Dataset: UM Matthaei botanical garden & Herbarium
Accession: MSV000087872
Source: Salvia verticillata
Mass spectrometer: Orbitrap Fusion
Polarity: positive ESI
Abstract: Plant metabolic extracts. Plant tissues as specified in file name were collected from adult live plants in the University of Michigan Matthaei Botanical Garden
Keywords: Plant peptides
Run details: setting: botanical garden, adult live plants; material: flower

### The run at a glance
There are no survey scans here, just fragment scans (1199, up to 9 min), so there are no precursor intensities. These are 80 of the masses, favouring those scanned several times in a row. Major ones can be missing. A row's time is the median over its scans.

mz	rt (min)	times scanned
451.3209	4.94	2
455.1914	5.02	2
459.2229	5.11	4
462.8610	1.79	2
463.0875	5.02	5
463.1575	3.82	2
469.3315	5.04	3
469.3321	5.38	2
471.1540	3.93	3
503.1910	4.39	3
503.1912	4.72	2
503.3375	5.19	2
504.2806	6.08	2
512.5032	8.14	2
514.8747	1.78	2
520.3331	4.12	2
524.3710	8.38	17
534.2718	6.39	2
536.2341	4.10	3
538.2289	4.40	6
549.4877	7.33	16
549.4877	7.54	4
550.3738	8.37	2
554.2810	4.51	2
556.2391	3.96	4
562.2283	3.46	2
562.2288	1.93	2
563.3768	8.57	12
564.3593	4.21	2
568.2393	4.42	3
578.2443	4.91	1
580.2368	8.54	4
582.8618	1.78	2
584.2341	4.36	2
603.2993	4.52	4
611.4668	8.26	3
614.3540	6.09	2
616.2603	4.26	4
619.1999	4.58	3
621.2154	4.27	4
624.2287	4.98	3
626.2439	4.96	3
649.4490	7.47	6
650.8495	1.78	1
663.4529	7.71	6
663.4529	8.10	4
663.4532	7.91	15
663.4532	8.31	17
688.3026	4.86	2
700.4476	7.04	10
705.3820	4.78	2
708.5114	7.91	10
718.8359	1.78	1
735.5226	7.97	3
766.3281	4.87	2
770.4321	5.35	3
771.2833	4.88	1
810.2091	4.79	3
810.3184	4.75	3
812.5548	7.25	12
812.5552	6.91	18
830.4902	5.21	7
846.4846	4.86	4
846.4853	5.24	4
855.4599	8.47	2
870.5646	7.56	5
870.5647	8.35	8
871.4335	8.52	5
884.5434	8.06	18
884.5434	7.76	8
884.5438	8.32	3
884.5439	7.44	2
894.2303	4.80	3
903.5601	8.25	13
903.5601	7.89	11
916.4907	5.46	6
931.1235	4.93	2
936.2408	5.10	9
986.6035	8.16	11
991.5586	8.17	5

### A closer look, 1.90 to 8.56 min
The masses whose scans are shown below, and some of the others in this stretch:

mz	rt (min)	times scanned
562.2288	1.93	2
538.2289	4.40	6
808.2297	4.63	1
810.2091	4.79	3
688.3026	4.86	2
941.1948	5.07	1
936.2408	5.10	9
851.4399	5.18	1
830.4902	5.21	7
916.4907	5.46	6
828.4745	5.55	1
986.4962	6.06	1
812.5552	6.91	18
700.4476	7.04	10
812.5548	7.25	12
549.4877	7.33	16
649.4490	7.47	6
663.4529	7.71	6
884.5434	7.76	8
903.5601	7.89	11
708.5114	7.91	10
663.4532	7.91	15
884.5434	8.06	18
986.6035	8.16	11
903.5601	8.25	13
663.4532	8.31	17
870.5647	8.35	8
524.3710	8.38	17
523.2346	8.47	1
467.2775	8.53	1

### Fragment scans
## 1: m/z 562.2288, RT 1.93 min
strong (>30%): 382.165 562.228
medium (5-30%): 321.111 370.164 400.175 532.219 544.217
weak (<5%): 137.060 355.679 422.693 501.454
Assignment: The ion is C28H36NO11+.
Assigned peaks: 562.228: precursor; 544.217: C28H34NO10+ loss of H2O; 532.219: C27H34NO10+ loss of CH2O; 400.175: C19H28O9+•; 382.165: C22H24NO5+ loss of C6H12O6; 370.164: C21H24NO5+ loss of C7H12O6; 137.060: C8H9O2+

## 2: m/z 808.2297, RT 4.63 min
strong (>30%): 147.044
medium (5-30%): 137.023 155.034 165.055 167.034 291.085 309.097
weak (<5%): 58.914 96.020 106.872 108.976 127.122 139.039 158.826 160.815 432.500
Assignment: C36H42NO20+; most likely C36H38O20 as [M+NH4]+. No structure assigned.
Assigned peaks: 309.097: C15H17O7+; 167.034: C8H7O4+; 165.055: C9H9O3+; 155.034: C7H7O4+; 147.044: C9H7O2+; 137.023: C7H5O3+

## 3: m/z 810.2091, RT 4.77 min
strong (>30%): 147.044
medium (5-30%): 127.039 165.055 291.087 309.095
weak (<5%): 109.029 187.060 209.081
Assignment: C35H40NO21+; most likely C35H36O21 as [M+NH4]+. No structure assigned.
Assigned peaks: 291.087: C15H15O6+; 165.055: C9H9O3+; 147.044: C9H7O2+; 127.039: C6H7O3+

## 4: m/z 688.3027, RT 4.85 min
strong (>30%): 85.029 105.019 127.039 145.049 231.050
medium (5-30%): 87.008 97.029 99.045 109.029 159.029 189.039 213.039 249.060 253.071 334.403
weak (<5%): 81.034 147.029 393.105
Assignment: C28H50NO18+; most likely C28H46O18 as [M+NH4]+. No structure assigned.
Assigned peaks: 393.105: C15H21O12+; 253.071: C12H13O6+; 249.060: C9H13O8+; 231.050: C9H11O7+; 213.039: C9H9O6+; 189.039: C7H9O6+; 159.029: C6H7O5+; 145.049: C6H9O4+; 127.039: C6H7O3+; 109.029: C6H5O2+; 105.019: C3H5O4+; 99.045: C5H7O2+; 97.029: C5H5O2+; 87.008: C3H3O3+; 85.029: C4H5O2+; 81.034: C5H5O+

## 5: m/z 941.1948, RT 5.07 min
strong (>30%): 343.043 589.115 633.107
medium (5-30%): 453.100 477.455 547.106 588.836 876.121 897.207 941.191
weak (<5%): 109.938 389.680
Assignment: C41H42NaO24+; most likely C41H42O24 as [M+Na]+. No structure assigned. This ion alone may not settle the call.
Assigned peaks: 941.191: precursor; 897.207: C40H42NaO22+ loss of CO2; 633.107: C26H26NaO17+; 589.115: C25H26NaO15+; 547.106: C23H24NaO14+; 453.100: C18H22NaO12+; 343.043: C15H12NaO8+

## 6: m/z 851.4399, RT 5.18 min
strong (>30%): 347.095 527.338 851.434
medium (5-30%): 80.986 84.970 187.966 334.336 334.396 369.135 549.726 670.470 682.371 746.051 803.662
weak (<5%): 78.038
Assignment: The ion is C42H68NaO16+.
Assigned peaks: 851.434: precursor; 527.338: C32H47O6+; 369.135: C21H21O6+; 347.095: C12H20NaO10+

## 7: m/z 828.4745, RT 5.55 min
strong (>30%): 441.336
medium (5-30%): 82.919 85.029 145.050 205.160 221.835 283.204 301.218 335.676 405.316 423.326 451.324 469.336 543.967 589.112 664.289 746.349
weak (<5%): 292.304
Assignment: C42H70NO15+; most likely C42H66O15 as [M+NH4]+. No structure assigned.
Assigned peaks: 469.336: C23H49O9+; 441.336: C29H45O3+; 423.326: C29H43O2+; 405.316: C29H41O+; 301.218: C20H29O2+; 205.160: C14H21O+; 145.050: C6H9O4+; 85.029: C4H5O2+

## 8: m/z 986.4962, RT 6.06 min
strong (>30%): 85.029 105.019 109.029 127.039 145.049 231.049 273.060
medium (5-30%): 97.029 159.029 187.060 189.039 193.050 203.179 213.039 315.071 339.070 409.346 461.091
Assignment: C48H76NO20+; most likely C48H72O20 as [M+NH4]+. No structure assigned.
Assigned peaks: 461.091: C28H15NO6+•; 409.346: C29H45O+; 315.071: C13H15O9+; 273.060: C11H13O8+; 213.039: C9H9O6+; 193.050: C10H9O4+; 189.039: C7H9O6+; 187.060: C8H11O5+; 159.029: C6H7O5+; 145.049: C6H9O4+; 127.039: C6H7O3+; 109.029: C6H5O2+; 105.019: C3H5O4+; 97.029: C5H5O2+; 85.029: C4H5O2+

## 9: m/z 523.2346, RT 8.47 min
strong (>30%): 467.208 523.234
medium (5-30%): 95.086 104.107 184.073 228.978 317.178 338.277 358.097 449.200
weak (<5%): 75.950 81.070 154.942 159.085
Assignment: By mass alone: 104.107 C5H14NO+, 95.086 C7H11+, 81.070 C6H9+.

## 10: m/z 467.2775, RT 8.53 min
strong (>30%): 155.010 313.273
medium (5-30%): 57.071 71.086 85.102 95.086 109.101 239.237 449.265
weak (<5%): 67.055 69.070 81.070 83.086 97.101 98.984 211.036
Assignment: Best ion formula, uncertain: C22H44O8P+.
Assigned peaks: 313.273: C19H37O3+ loss of C3H7O5P; 239.237: C16H31O+; 155.010: C3H8O5P+; 109.101: C8H13+; 95.086: C7H11+; 85.102: C6H13+; 83.086: C6H11+; 81.070: C6H9+; 71.086: C5H11+; 57.071: C4H9+

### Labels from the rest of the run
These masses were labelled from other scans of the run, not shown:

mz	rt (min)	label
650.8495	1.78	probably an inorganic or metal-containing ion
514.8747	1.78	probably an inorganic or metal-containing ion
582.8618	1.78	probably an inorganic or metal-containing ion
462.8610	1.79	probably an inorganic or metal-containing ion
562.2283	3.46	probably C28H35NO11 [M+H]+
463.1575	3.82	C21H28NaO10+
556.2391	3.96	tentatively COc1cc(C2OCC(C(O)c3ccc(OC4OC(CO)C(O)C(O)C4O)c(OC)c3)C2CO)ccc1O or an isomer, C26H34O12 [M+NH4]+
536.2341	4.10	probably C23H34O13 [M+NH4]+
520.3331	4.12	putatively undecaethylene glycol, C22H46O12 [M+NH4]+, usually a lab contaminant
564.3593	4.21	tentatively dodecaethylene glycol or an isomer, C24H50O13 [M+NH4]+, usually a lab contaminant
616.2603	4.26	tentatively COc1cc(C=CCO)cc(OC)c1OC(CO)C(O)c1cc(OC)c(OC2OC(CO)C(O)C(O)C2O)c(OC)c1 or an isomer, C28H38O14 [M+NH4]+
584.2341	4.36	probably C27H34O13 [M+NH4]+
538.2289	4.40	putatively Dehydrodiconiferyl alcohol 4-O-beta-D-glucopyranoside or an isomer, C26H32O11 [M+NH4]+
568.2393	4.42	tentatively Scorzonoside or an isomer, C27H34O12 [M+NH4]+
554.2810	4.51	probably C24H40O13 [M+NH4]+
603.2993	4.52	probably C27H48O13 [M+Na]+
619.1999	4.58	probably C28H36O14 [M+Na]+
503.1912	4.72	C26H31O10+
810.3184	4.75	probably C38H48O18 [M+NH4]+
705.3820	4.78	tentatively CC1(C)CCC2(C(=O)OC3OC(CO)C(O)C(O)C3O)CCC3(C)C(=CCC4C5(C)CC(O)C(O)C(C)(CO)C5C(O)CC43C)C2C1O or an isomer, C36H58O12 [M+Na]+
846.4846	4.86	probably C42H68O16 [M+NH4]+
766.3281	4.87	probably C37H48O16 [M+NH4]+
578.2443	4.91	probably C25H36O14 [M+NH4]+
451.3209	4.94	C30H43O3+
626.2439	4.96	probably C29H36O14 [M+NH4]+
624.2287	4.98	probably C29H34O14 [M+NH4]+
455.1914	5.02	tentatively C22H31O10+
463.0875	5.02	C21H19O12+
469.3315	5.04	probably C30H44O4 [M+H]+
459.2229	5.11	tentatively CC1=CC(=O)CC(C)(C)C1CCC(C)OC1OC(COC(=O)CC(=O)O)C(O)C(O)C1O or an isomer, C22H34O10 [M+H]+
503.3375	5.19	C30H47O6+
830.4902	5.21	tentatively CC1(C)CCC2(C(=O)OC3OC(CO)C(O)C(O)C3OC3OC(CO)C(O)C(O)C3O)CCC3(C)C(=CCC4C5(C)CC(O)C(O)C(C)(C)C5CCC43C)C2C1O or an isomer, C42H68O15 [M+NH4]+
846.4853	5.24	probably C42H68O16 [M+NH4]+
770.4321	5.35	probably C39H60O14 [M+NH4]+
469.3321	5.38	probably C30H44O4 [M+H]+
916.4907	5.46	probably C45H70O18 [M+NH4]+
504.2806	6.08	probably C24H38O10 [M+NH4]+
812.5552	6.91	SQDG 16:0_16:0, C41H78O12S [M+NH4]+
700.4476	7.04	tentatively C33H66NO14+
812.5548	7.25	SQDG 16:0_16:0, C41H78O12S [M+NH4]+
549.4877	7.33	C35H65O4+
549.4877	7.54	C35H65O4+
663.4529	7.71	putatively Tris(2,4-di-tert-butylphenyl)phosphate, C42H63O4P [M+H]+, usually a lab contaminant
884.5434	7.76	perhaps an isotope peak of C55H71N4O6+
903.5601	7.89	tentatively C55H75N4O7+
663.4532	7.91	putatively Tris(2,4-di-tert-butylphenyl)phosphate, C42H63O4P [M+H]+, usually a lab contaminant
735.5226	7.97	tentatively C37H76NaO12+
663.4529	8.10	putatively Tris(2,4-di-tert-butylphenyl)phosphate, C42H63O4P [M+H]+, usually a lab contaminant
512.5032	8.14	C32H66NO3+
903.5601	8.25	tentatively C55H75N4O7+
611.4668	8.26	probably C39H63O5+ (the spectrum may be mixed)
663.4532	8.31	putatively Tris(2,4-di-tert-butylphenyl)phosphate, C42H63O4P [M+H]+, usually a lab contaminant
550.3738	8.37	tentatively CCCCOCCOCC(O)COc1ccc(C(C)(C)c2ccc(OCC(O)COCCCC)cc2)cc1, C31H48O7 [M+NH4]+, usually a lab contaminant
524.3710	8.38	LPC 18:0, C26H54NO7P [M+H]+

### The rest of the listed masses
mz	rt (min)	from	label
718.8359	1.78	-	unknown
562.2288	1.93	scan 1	C28H36NO11+
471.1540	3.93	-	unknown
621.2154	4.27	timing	probably [M+Na]+ of the molecule that gives 616.2603 (C28H38O14)
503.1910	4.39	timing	probably [M+H-H2O]+ of the molecule that gives 538.2289 (C26H32O11)
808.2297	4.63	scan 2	probably C36H38O20 [M+NH4]+
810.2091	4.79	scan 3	probably C35H36O21 [M+NH4]+
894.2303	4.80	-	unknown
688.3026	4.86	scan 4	probably C28H46O18 [M+NH4]+
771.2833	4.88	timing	probably [M+Na]+ of the molecule that gives 766.3281 (C37H48O16)
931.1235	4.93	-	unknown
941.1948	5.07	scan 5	probably C41H42O24 [M+Na]+
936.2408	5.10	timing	probably [M+NH4]+ of the molecule that gives 941.1948 (C41H42O24)
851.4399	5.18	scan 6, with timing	probably [M+Na]+ of the molecule that gives 846.4853 (C42H68O16)
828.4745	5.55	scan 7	probably C42H66O15 [M+NH4]+
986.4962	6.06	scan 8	probably C48H72O20 [M+NH4]+
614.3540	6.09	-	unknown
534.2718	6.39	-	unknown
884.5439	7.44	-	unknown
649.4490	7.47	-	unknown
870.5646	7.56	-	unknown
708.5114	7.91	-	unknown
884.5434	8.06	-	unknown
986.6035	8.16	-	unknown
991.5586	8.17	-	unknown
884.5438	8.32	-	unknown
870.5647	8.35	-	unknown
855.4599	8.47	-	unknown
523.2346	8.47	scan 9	unknown
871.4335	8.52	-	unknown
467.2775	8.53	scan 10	tentatively C22H44O8P+
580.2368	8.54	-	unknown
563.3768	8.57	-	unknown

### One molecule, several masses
- At 4.26 min, 2 masses probably come from one molecule, tentatively COc1cc(C=CCO)cc(OC)c1OC(CO)C(O)c1cc(OC)c(OC2OC(CO)C(O)C(O)C2O)c(OC)c1 or an isomer (C28H38O14): 616.2603 [M+NH4]+ and 621.2154 [M+Na]+.
- At 4.40 min, 2 masses probably come from one molecule, putatively Dehydrodiconiferyl alcohol 4-O-beta-D-glucopyranoside or an isomer (C26H32O11): 538.2289 [M+NH4]+ and 503.1910 [M+H-H2O]+.
- At 4.87 min, 2 masses probably come from one molecule, C37H48O16: 766.3281 [M+NH4]+ and 771.2833 [M+Na]+.
- At 5.07 min, 2 masses probably come from one molecule, C41H42O24: 941.1948 [M+Na]+ and 936.2408 [M+NH4]+.
- At 5.24 min, 2 masses probably come from one molecule, C42H68O16: 846.4853 [M+NH4]+ and 851.4399 [M+Na]+.